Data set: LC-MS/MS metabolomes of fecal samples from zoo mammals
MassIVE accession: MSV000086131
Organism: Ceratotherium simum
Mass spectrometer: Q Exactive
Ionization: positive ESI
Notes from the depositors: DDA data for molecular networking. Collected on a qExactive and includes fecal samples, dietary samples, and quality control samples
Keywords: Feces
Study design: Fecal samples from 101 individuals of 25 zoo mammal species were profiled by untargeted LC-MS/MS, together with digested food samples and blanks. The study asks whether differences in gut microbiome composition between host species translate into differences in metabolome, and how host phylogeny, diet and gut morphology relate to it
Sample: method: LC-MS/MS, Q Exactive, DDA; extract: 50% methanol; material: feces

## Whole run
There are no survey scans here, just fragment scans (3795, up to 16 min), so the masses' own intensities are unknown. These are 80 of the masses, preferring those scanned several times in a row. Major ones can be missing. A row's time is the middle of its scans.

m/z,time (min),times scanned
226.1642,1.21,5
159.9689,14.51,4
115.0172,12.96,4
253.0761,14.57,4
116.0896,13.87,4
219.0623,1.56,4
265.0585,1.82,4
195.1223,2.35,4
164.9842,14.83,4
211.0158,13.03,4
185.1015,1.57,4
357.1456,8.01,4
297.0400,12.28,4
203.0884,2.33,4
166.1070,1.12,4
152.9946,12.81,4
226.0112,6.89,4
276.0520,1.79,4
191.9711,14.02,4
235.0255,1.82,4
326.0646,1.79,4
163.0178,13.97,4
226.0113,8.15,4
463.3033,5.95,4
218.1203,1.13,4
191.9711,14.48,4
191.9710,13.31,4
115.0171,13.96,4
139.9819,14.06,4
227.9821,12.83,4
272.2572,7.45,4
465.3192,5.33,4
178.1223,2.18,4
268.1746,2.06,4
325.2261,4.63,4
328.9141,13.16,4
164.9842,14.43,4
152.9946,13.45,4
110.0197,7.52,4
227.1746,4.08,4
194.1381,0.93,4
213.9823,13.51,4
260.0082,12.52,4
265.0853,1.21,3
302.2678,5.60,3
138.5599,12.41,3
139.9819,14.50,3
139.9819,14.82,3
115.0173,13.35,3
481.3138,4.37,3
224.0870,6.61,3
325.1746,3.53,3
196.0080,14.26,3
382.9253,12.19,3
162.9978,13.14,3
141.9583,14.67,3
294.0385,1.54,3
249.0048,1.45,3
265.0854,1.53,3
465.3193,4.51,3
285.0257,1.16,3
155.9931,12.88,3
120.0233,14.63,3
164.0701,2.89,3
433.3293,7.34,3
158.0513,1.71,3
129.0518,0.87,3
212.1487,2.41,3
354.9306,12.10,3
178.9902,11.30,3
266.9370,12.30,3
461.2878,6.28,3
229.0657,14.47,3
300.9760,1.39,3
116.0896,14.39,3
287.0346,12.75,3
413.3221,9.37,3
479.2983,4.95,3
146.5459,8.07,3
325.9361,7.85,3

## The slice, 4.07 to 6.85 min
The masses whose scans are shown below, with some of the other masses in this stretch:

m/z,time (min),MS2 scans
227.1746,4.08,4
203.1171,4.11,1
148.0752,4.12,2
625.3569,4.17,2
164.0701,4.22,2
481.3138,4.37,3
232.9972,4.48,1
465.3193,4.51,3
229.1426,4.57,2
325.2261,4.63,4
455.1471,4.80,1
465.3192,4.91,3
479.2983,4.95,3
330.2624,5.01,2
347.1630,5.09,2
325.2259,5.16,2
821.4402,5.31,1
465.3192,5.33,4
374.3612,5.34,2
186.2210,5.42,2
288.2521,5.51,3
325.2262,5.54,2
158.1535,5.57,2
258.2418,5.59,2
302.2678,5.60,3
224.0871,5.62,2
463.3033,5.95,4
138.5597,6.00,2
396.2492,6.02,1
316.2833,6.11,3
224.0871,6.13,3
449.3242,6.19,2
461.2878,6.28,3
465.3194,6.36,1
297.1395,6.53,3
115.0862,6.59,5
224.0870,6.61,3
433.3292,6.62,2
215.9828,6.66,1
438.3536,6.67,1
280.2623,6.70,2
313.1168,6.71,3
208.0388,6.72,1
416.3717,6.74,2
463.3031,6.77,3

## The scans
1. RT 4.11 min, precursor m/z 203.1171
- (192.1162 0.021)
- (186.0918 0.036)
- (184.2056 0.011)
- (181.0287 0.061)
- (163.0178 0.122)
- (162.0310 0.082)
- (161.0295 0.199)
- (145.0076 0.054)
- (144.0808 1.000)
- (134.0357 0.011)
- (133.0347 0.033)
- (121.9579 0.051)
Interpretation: Tentatively N-Acetyltryptamine, CC(=O)NCCc1c[nH]c2ccccc12 or a related isomer (C12H14N2O, [M+H]+). (p = 0.59). Class: Indoles and derivatives.
Candidates for C12H14N2O [M+H]+, with the chance of each: 22% N-Acetyltryptamine, CC(=O)NCCc1c[nH]c2ccccc12; 78% not listed
Fragment ions: 144.0808: C10H10N+

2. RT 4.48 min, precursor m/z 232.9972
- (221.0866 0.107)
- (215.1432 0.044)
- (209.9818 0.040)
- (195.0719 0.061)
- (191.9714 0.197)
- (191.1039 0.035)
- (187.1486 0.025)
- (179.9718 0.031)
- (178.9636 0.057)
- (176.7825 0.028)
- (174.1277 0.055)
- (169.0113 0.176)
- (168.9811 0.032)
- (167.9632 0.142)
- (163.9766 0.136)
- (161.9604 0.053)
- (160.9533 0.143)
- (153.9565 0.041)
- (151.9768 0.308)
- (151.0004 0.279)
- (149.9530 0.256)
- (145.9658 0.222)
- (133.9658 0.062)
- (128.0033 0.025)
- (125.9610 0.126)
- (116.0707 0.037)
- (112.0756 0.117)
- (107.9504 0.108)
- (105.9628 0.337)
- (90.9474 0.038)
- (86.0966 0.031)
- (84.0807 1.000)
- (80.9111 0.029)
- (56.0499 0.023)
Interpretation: Likely inorganic or metal-containing ion. (p = 0.80)

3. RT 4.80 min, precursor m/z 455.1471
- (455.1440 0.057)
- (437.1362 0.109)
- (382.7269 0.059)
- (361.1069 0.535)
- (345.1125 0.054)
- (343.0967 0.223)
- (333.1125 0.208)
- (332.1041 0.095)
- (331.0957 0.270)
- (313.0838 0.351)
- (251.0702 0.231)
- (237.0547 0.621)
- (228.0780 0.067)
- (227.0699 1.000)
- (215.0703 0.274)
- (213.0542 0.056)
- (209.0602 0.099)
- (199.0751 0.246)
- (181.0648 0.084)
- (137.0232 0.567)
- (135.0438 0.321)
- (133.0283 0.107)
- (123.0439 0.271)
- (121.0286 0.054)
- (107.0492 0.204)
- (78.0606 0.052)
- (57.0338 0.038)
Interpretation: [M+H]+ of C28H22O6; best candidate, uncertain: delta-viniferin, Oc1ccc(C2Oc3ccc(C=Cc4cc(O)cc(O)c4)cc3C2c2cc(O)cc(O)c2)cc1. (p = 0.63). Class: 2-arylbenzofuran flavonoids.
Candidates for C28H22O6 [M+H]+, with the chance of each: 63% delta-viniferin, Oc1ccc(C2Oc3ccc(C=Cc4cc(O)cc(O)c4)cc3C2c2cc(O)cc(O)c2)cc1; 7% Oc1ccc(C2Oc3c(C=Cc4cc(O)cc(O)c4)cccc3C2c2cc(O)cc(O)c2)cc1; 3% C=Cc1c(O)cc(-c2ccc3c(c2)C(c2cc(O)cc(O)c2)C(c2ccc(O)cc2)O3)cc1O; 27% not listed
Fragment ions: 107.0492: C7H7O+; 121.0286: C7H5O2+; 123.0439: C7H7O2+; 133.0283: C8H5O2+; 135.0438: C8H7O2+; 137.0232: C7H5O3+; 181.0648: C13H9O+; 199.0751: C13H11O2+; 209.0602: C14H9O2+; 213.0542: C13H9O3+; 215.0703: C13H11O3+; 227.0699: C14H11O3+; 237.0547: C15H9O3+; 251.0702: C16H11O3+; 331.0957: C21H15O4+; 333.1125: C21H17O4+; 343.0967: C22H15O4+; 345.1125: C22H17O4+; 361.1069: C22H17O5+; 455.1440: C28H23O6+ precursor

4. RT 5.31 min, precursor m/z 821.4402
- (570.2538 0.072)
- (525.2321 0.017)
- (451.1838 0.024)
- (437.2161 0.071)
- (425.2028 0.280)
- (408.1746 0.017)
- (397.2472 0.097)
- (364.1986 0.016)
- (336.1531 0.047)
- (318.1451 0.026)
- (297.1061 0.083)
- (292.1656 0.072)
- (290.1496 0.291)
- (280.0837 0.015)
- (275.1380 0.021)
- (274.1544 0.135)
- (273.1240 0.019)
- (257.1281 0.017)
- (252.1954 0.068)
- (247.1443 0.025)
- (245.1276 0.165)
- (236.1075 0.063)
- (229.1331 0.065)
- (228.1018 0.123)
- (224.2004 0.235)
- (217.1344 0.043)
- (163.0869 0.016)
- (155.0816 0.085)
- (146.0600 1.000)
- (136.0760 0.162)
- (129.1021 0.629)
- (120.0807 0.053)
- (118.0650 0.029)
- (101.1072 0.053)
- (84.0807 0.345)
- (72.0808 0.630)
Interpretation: By mass alone: 155.0816 C7H11N2O2+, 136.0760 C8H10NO+, 129.1021 C6H13N2O+, 120.0807 C8H10N+, 101.1072 C5H13N2+, 84.0807 C5H10N+, 72.0808 C4H10N+.

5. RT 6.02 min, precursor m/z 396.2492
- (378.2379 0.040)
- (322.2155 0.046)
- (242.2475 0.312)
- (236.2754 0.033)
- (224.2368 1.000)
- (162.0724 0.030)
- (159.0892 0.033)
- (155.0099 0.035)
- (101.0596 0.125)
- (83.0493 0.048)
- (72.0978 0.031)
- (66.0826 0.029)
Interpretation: Likely formula C18H38NO6P ([M+H]+, ion C18H39NO6P+). (p = 0.79).
Fragment ions: 83.0493: C5H7O+; 101.0596: C5H9O2+; 224.2368: C15H30N+; 242.2475: C15H32NO+

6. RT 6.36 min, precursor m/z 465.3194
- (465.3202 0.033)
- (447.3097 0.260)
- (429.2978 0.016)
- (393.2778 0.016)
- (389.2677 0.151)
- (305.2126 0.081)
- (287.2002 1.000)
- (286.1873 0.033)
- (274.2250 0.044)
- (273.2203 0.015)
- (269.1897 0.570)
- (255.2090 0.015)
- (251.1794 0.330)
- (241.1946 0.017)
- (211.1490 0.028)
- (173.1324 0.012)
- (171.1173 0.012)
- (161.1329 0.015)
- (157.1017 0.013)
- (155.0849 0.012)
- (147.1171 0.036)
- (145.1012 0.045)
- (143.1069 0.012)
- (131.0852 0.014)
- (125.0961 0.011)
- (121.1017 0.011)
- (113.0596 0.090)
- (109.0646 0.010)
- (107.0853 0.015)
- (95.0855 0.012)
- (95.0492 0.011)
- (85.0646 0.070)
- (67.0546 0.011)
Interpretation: Likely formula C27H44O6 ([M+H]+, ion C27H45O6+). (p = 0.96). Class: Steroids and steroid derivatives.
Candidates for C27H44O6 [M+H]+, with the chance of each: 30% atroviolacegenin, CC1C2C(CC3C4CC(O)C5CC(O)C(O)CC5(C)C4CCC32C)OC12CCC(CO)CO2; 70% not listed
Fragment ions: 85.0646: C5H9O+; 113.0596: C6H9O2+; 145.1012: C11H13+; 251.1794: C19H23+; 287.2002: C19H27O2+; 389.2677: C24H37O4+; 447.3097: C27H43O5+; 465.3202: C27H45O6+ precursor

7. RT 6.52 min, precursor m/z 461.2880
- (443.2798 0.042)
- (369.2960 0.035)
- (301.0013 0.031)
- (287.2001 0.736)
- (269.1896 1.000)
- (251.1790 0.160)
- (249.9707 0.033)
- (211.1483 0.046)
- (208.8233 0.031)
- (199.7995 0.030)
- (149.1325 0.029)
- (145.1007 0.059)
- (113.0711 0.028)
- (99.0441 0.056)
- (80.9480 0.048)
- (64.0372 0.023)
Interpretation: Likely formula C27H40O6 ([M+H]+, ion C27H41O6+). (p = 0.84). Class: Steroids and steroid derivatives.
Fragment ions: 99.0441: C5H7O2+; 145.1007: C11H13+; 211.1483: C16H19+; 251.1790: C19H23+; 269.1896: C19H25O+; 287.2001: C19H27O2+; 443.2798: C27H39O5+

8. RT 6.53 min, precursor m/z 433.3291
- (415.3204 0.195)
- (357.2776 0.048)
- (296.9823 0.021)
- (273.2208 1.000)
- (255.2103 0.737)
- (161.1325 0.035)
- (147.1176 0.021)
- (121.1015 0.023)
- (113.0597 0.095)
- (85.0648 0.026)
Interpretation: Composition C27H45O4+; not identified further. (p = 1.00).
Fragment ions: 113.0597: C6H9O2+; 255.2103: C19H27+; 273.2208: C19H29O+; 357.2776: C24H37O2+; 415.3204: C27H43O3+

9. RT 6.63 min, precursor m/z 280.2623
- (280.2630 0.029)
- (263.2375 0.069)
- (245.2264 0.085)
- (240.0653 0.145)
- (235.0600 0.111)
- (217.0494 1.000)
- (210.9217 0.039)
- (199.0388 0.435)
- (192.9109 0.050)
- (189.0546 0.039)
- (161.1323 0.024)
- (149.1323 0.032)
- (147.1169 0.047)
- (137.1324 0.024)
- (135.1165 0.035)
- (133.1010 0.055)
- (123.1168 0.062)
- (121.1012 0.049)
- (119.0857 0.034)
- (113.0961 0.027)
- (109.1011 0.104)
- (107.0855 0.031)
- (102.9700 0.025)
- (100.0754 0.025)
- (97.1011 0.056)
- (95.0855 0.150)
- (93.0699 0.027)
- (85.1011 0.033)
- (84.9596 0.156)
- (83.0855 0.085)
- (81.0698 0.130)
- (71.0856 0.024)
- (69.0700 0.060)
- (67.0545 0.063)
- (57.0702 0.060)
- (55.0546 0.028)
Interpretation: Composition C18H34NO+; not identified further. This ion alone may not settle the call. Some main peaks are unassigned, so the spectrum may be mixed.

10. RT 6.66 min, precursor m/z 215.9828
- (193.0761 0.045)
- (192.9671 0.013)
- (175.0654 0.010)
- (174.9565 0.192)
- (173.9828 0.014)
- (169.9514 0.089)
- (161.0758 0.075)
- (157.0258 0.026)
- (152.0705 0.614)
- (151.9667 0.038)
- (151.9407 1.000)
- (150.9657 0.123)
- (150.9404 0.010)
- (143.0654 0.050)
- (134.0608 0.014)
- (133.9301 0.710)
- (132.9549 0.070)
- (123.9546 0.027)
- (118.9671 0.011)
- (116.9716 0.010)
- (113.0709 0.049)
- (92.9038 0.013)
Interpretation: Likely inorganic or metal-containing ion. (p = 0.80)

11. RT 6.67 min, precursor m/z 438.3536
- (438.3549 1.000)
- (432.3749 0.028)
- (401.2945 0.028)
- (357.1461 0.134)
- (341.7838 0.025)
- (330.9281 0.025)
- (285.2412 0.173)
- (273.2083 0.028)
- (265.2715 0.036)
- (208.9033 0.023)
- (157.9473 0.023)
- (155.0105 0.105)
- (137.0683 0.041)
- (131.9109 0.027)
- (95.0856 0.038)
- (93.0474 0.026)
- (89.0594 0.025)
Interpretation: Composition C24H49NNaO4+; not identified further. This ion alone may not settle the call.

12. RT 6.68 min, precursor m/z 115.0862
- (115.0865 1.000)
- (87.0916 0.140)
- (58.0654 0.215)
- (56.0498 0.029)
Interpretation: Likely formula C5H10N2O ([M+H]+, ion C5H11N2O+). (p = 0.90).
Candidates for C5H10N2O [M+H]+, with the chance of each: 34% 1,3-Dimethyl-2-imidazolidinone, CN1CCN(C)C1=O; 7% 1-methylpiperazin-2-one, CN1CCNCC1=O; 59% not listed
Fragment ions: 56.0498: C3H6N+; 58.0654: C3H8N+; 87.0916: C4H11N2+; 115.0865: C5H11N2O+ precursor

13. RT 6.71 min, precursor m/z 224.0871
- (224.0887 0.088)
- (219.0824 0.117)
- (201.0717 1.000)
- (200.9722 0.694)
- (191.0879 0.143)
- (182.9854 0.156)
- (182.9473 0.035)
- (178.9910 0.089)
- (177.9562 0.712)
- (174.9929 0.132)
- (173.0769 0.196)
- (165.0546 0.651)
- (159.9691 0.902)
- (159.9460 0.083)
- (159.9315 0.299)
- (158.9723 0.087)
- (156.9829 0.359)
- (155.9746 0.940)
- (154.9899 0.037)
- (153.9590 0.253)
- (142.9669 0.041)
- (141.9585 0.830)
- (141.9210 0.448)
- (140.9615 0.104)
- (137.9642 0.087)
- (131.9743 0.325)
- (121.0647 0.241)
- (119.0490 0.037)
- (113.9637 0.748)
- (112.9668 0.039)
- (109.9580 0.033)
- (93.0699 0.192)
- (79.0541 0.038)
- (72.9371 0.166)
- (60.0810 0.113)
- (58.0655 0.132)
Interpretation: By mass alone: 93.0699 C7H9+, 58.0655 C3H8N+.

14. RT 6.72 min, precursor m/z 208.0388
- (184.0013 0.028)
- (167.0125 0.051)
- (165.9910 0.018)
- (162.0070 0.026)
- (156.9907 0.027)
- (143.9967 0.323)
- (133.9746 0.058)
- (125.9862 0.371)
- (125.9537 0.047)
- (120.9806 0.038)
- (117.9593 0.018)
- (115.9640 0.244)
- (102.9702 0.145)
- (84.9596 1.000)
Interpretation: Probably not a sample metabolite as such: calcium adduct ion, CaC7H10N3O2+. (p = 0.80)

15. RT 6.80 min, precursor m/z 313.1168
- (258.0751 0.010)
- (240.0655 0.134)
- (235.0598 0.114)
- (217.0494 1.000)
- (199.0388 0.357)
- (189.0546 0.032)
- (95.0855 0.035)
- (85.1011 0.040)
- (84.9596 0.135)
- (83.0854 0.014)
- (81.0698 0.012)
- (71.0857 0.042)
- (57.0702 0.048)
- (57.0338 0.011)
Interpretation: Tentative formulas, best first: C17H17N2O4+ 0.85; C9H21N4O6S+ 0.08. The first would be C17H16N2O4 as [M+H]+. If C17H17N2O4+: peaks explained: 240.0655 C14H10NO3+, 217.0494 C12H9O4+, 199.0388 C12H7O3+, 71.0857 C5H11+, 57.0702 C4H9+.

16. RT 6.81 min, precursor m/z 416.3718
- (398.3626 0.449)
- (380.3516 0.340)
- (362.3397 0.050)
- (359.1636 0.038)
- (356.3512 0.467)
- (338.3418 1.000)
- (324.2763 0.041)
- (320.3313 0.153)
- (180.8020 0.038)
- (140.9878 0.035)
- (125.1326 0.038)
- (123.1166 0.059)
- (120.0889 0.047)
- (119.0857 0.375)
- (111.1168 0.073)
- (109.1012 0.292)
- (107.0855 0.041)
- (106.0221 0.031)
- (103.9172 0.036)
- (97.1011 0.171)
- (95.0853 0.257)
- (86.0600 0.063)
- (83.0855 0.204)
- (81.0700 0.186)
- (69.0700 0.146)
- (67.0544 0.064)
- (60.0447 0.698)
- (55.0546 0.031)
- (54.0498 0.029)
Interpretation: A weak lead: Cer 24:0;O3, C24H49NO4, [M+H]+. (p = 0.78).
Fragment ions: 60.0447: C2H6NO+; 67.0544: C5H7+; 69.0700: C5H9+; 81.0700: C6H9+; 83.0855: C6H11+; 86.0600: C4H8NO+; 95.0853: C7H11+; 97.1011: C7H13+; 107.0855: C8H11+; 109.1012: C8H13+; 111.1168: C8H15+; 119.0857: C9H11+; 123.1166: C9H15+; 320.3313: C22H42N+; 338.3418: C22H44NO+; 356.3512: C22H46NO2+; 380.3516: C24H46NO2+; 398.3626: C24H48NO3+

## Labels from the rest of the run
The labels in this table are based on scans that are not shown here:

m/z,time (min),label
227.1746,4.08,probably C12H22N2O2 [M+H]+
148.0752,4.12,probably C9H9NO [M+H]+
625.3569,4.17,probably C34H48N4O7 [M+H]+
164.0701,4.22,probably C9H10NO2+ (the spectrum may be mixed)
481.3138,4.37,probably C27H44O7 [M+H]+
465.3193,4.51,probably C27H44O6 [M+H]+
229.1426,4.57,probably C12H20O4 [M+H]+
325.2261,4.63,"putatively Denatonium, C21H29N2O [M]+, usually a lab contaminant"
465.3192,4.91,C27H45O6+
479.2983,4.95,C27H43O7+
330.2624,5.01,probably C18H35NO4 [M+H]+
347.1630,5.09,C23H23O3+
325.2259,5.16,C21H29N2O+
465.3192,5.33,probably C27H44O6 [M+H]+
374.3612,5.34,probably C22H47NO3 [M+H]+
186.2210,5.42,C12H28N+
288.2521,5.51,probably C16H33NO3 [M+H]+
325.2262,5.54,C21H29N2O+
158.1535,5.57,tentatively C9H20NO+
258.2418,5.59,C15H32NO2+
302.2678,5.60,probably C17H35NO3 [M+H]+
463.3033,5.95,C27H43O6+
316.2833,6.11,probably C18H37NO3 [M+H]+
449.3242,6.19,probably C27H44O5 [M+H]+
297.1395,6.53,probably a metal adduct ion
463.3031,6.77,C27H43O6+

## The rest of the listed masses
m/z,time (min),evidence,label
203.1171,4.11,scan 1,"tentatively N-Acetyltryptamine or an isomer, C12H14N2O [M+H]+"
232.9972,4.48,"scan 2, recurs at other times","probably an inorganic or metal-containing ion (perhaps background, or a peak's tail)"
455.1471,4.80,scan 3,"tentatively delta-viniferin, C28H22O6 [M+H]+"
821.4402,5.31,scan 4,unlabelled
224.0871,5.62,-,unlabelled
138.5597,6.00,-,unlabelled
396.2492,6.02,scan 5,probably C18H38NO6P [M+H]+
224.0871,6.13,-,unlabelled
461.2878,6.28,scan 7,probably C27H40O6 [M+H]+
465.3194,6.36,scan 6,probably C27H44O6 [M+H]+
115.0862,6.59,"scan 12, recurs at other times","probably C5H10N2O [M+H]+ (perhaps background, or a peak's tail)"
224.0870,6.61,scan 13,unlabelled
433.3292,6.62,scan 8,C27H45O4+
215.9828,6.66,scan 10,probably an inorganic or metal-containing ion
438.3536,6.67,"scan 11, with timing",probably [M+Na]+ of the molecule that gives 416.3717 (tentatively Cer 24:0;O3)
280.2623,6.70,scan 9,probably C18H34NO+ (the spectrum may be mixed)
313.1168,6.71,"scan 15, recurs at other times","unlabelled (perhaps background, or a peak's tail)"
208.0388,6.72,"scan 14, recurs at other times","probably a calcium adduct ion (perhaps background, or a peak's tail)"
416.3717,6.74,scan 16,"tentatively Cer 24:0;O3, C24H49NO4 [M+H]+"

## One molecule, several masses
- At 6.74 min, 2 masses probably come from one molecule, tentatively Cer 24:0;O3 (C24H49NO4): 416.3717 [M+H]+ and 438.3536 [M+Na]+.